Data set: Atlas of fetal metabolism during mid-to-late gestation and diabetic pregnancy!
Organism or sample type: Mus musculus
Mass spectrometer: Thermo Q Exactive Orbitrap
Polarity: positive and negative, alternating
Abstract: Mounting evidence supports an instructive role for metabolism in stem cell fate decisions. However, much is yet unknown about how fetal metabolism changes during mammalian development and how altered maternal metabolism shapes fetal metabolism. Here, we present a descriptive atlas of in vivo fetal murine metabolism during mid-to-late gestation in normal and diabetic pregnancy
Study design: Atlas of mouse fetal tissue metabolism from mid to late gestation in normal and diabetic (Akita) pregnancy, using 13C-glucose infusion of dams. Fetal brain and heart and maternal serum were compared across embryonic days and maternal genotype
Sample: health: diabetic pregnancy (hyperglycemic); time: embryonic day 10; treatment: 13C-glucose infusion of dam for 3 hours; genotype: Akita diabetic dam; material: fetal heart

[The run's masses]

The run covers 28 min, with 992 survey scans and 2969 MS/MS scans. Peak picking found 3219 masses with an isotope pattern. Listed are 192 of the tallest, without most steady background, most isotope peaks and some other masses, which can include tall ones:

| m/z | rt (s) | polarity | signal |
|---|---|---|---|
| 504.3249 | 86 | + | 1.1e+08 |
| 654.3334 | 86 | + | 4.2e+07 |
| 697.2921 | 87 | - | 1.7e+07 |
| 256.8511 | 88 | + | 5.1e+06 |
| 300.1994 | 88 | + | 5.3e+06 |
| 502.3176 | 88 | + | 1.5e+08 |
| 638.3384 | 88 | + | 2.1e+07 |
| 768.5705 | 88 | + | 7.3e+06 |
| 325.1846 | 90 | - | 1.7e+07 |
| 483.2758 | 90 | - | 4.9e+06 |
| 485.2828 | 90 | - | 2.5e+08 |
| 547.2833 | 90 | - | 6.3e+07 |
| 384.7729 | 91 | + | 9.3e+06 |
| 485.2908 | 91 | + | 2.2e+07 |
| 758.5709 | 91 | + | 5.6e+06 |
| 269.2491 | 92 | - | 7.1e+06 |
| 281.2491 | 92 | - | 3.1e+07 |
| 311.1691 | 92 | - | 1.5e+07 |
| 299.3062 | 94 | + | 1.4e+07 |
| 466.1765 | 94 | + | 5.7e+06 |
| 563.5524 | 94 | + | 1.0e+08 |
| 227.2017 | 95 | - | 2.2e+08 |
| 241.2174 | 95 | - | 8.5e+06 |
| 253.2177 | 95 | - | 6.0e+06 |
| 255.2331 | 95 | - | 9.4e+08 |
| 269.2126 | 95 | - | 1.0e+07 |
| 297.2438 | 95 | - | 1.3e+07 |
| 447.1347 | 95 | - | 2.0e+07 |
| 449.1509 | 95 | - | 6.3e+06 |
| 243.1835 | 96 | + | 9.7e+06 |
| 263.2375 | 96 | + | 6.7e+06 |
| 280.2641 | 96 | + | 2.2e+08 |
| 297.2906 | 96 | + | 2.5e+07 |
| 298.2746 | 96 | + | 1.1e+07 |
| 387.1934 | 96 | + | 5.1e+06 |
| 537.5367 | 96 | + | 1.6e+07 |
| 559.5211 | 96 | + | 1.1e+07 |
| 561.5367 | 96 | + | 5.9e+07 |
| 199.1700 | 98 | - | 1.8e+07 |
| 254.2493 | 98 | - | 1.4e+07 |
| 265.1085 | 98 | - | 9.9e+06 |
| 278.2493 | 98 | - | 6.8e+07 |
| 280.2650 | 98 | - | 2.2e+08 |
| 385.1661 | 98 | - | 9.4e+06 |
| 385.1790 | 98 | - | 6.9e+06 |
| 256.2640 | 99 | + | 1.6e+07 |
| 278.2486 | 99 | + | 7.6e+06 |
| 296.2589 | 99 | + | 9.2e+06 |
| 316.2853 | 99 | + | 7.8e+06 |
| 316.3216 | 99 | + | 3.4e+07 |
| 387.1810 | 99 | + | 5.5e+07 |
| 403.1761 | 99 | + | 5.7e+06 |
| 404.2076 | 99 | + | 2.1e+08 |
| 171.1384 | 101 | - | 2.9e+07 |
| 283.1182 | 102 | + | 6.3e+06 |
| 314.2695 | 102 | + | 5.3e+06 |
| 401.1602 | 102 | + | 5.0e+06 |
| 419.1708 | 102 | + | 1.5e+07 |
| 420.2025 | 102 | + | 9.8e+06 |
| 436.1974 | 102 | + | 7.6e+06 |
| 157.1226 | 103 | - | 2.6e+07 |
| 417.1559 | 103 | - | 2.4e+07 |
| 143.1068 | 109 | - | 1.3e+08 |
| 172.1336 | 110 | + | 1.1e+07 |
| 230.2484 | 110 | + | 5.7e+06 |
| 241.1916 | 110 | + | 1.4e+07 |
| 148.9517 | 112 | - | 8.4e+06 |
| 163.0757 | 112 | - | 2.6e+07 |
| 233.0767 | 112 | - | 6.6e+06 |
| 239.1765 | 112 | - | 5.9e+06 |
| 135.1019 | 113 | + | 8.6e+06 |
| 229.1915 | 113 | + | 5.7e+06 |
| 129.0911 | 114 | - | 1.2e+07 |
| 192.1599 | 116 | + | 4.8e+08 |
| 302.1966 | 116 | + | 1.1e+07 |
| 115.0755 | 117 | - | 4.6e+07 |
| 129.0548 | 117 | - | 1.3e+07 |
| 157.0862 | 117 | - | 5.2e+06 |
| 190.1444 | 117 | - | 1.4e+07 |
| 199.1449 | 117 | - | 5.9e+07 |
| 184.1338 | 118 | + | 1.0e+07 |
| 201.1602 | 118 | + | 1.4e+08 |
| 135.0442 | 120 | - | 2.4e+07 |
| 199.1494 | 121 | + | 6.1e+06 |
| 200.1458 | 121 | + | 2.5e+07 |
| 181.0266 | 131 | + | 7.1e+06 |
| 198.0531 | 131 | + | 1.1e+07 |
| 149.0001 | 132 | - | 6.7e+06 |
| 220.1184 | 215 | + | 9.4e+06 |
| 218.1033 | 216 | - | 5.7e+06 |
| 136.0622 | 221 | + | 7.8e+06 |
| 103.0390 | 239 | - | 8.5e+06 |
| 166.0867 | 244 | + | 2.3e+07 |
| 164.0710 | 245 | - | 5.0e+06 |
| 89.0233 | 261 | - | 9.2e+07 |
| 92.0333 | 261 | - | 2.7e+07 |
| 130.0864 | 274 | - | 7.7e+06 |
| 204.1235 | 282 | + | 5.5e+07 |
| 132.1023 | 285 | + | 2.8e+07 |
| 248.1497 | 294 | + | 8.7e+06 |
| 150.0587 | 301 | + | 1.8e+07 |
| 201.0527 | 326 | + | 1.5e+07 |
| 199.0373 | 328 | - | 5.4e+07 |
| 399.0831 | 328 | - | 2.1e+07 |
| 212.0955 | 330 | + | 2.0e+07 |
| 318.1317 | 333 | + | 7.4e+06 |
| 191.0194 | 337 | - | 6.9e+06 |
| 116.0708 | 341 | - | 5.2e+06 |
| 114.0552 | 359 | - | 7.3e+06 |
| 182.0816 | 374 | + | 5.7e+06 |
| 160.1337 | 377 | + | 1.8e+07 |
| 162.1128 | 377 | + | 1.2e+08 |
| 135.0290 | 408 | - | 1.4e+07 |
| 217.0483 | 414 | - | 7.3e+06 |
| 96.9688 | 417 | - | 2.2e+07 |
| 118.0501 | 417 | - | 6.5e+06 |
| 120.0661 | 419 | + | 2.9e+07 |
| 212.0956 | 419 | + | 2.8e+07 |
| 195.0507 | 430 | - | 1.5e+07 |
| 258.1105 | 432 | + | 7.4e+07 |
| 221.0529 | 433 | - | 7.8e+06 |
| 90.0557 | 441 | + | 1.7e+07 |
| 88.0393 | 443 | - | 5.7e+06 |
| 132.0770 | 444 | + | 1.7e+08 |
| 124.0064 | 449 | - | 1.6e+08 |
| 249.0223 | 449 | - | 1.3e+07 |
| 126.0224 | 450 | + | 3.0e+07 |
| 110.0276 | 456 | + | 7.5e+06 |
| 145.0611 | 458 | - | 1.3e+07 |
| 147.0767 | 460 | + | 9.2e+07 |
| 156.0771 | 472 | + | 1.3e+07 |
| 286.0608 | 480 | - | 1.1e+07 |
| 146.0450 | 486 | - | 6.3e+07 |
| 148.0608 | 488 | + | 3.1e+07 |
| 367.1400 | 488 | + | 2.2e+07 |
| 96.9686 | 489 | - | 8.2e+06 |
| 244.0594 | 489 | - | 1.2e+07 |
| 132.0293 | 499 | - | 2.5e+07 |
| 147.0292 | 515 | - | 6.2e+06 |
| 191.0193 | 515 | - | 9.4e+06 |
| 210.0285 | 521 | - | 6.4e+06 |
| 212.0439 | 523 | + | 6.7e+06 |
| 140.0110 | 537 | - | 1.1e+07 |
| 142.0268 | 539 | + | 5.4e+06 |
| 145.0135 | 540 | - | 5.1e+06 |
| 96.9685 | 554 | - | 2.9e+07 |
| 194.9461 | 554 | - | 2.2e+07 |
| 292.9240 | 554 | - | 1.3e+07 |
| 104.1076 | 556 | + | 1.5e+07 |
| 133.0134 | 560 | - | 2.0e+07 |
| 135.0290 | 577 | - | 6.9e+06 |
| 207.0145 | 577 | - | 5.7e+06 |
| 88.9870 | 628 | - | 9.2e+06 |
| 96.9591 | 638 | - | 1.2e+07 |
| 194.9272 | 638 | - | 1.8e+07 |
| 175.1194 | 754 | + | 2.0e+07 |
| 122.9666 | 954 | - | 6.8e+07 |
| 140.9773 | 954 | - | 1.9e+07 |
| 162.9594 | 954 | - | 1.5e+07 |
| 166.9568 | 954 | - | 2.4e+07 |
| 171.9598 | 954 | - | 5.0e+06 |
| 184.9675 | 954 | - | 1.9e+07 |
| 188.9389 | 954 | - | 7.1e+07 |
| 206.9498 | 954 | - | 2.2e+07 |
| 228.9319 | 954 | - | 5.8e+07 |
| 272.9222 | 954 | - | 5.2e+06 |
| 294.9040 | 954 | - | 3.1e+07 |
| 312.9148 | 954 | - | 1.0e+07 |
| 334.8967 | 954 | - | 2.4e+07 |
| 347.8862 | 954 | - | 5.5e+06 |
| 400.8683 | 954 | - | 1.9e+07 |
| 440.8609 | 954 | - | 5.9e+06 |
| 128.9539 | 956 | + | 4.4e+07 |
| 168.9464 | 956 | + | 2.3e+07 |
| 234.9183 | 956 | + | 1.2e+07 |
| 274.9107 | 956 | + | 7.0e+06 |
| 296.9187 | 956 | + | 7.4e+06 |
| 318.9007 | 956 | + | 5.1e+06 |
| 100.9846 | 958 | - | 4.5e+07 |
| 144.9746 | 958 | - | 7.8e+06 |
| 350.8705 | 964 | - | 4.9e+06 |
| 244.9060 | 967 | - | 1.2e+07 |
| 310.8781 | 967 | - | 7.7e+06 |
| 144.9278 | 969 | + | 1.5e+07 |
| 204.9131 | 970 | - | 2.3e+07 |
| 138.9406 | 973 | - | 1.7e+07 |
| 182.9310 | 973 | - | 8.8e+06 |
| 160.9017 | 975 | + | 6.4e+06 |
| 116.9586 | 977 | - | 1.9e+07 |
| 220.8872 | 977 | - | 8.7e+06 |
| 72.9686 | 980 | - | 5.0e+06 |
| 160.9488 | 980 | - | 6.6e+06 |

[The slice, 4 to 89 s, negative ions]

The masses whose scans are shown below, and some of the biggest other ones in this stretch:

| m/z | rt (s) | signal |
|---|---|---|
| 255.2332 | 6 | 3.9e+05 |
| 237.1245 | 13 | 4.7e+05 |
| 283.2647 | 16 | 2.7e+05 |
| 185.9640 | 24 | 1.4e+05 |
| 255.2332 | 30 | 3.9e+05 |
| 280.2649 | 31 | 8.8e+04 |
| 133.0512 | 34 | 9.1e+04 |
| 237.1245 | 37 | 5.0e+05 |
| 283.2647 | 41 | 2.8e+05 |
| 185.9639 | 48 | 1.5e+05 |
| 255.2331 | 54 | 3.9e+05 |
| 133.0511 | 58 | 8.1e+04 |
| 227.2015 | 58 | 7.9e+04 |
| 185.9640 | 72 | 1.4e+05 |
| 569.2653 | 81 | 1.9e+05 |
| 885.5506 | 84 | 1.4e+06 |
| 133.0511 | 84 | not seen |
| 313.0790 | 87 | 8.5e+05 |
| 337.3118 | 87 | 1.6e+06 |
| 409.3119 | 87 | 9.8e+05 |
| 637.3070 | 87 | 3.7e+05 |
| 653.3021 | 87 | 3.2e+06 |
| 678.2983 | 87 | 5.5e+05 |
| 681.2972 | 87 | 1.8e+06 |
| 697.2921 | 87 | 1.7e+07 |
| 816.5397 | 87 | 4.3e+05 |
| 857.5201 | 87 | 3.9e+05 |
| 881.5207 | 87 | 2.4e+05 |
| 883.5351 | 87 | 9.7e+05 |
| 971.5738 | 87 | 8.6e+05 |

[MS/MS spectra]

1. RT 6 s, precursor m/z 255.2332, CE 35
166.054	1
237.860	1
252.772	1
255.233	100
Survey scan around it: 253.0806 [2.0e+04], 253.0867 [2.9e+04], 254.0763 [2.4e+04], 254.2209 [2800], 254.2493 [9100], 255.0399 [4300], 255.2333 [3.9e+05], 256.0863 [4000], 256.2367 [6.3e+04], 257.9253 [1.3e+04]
Best ion formula, uncertain: C16H31O2-.

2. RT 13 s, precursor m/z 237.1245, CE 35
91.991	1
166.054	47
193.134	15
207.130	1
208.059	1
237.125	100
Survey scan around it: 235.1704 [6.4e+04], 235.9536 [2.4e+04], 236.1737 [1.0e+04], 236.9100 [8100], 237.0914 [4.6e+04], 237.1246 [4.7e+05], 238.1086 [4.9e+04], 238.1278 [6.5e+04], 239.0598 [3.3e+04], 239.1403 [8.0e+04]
Best ion formula, uncertain: C12H17N2O3-. This scan alone may not settle the call.

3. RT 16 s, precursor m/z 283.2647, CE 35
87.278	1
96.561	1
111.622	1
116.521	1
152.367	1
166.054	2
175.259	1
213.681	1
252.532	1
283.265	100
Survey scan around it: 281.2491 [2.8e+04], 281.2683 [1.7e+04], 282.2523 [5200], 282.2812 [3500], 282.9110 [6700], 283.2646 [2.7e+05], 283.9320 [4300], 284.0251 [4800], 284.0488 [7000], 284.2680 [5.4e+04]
Ion formula C18H35O2-; adduct and structure open. This scan alone may not settle the call.

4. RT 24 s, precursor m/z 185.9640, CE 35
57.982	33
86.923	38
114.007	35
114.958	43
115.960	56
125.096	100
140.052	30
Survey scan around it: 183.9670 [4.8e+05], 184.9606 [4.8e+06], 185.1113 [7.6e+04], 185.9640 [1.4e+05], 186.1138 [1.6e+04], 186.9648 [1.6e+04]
Reads as inorganic or metal-containing ion. This scan alone may not settle the call.

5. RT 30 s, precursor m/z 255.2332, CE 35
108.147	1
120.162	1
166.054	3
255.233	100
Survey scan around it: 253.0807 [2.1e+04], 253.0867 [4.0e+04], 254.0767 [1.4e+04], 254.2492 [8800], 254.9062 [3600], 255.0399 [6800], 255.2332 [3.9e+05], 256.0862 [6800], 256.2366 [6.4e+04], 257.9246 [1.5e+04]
Best ion formula, uncertain: C16H31O2-.

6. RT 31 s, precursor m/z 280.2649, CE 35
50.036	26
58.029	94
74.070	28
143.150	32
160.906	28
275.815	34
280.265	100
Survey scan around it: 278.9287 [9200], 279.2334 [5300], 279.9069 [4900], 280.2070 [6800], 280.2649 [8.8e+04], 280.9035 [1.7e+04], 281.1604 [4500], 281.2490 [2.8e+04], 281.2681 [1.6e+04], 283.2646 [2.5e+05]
Best ion formula, uncertain: C18H34NO-. This scan alone may not settle the call.

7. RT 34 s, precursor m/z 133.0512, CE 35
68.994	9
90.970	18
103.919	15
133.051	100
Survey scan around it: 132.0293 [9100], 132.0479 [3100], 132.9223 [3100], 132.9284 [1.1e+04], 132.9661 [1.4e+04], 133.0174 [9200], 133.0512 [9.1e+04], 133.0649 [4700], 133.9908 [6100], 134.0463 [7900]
Best ion formula, uncertain: C5H9O4-.

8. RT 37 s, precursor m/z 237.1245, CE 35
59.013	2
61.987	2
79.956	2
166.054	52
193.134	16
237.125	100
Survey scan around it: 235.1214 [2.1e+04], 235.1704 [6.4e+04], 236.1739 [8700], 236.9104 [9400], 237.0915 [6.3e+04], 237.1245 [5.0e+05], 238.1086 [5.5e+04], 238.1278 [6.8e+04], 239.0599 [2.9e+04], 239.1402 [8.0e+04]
Best ion formula, uncertain: C12H17N2O3-. This scan alone may not settle the call.

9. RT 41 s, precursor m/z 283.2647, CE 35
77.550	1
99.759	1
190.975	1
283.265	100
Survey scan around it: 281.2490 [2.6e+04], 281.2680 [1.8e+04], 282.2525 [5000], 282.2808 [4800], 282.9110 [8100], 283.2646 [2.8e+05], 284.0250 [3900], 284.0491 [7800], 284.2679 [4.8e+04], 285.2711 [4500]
Ion formula C18H35O2-; adduct and structure open. This scan alone may not settle the call.

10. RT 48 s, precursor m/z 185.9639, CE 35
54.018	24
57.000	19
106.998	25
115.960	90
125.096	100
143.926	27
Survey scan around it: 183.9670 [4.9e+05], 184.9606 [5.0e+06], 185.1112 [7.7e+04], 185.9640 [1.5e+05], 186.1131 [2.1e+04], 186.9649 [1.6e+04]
Reads as inorganic or metal-containing ion. This scan alone may not settle the call.

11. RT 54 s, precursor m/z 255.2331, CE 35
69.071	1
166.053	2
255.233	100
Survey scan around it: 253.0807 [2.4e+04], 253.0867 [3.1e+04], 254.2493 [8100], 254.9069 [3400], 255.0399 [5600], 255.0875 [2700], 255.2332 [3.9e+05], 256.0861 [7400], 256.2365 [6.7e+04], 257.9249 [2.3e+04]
Ion formula C16H31O2-; adduct and structure open. This scan alone may not settle the call.

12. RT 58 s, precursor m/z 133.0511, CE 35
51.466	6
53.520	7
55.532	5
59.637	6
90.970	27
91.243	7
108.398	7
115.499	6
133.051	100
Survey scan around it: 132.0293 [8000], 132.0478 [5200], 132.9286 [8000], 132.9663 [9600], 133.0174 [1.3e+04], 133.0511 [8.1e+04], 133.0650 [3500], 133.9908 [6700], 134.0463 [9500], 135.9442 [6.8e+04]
Ion formula C5H9O4-; adduct and structure open. This scan alone may not settle the call.

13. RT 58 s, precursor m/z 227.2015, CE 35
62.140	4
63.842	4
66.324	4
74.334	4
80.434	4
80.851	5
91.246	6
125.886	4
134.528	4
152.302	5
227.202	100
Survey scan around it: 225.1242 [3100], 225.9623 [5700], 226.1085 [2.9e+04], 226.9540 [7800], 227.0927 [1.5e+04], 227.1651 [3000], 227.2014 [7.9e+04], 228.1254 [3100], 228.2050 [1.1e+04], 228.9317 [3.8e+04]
Best ion formula, uncertain: C14H27O2-. This scan alone may not settle the call.

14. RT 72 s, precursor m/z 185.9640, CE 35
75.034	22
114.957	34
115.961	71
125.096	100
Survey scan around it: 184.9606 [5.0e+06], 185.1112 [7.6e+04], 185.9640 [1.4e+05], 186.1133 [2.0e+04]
Reads as inorganic or metal-containing ion. This scan alone may not settle the call.

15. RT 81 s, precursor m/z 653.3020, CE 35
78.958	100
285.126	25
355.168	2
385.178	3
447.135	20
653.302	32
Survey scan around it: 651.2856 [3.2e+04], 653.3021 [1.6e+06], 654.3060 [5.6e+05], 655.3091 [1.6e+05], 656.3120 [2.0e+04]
Best ion formula, uncertain: C33H51O9P2-.

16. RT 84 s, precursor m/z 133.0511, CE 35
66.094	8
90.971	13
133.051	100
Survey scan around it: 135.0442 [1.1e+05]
Ion formula C5H9O4-; adduct and structure open. This scan alone may not settle the call.

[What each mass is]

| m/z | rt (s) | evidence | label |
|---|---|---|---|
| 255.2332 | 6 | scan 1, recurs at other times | tentatively C16H31O2- (perhaps background, or a peak's tail) |
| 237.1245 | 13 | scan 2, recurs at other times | tentatively C12H17N2O3- (perhaps background, or a peak's tail) |
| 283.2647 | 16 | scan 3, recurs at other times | probably C18H35O2- (perhaps background, or a peak's tail) |
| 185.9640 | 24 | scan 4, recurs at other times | probably an inorganic or metal-containing ion (perhaps background, or a peak's tail) |
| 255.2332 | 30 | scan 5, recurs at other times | tentatively C16H31O2- (perhaps background, or a peak's tail) |
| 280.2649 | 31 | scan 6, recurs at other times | tentatively C18H34NO- (perhaps background, or a peak's tail) |
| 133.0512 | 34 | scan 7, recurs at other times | tentatively C5H9O4- (perhaps background, or a peak's tail) |
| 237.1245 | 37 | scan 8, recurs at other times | tentatively C12H17N2O3- (perhaps background, or a peak's tail) |
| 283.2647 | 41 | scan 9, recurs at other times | probably C18H35O2- (perhaps background, or a peak's tail) |
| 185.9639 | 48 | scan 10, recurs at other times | probably an inorganic or metal-containing ion (perhaps background, or a peak's tail) |
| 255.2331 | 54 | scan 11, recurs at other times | probably C16H31O2- (perhaps background, or a peak's tail) |
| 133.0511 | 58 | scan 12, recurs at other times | probably C5H9O4- (perhaps background, or a peak's tail) |
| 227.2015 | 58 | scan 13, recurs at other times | tentatively C14H27O2- (perhaps background, or a peak's tail) |
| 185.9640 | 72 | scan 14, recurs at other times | probably an inorganic or metal-containing ion (perhaps background, or a peak's tail) |
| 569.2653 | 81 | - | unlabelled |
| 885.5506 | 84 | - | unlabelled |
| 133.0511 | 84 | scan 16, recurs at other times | probably C5H9O4- (not in the survey scan, so doubtful) (perhaps background, or a peak's tail) |
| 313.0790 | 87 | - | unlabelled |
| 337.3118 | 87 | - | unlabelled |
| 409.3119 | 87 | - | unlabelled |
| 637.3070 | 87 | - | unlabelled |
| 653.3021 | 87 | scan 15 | tentatively C33H51O9P2- |
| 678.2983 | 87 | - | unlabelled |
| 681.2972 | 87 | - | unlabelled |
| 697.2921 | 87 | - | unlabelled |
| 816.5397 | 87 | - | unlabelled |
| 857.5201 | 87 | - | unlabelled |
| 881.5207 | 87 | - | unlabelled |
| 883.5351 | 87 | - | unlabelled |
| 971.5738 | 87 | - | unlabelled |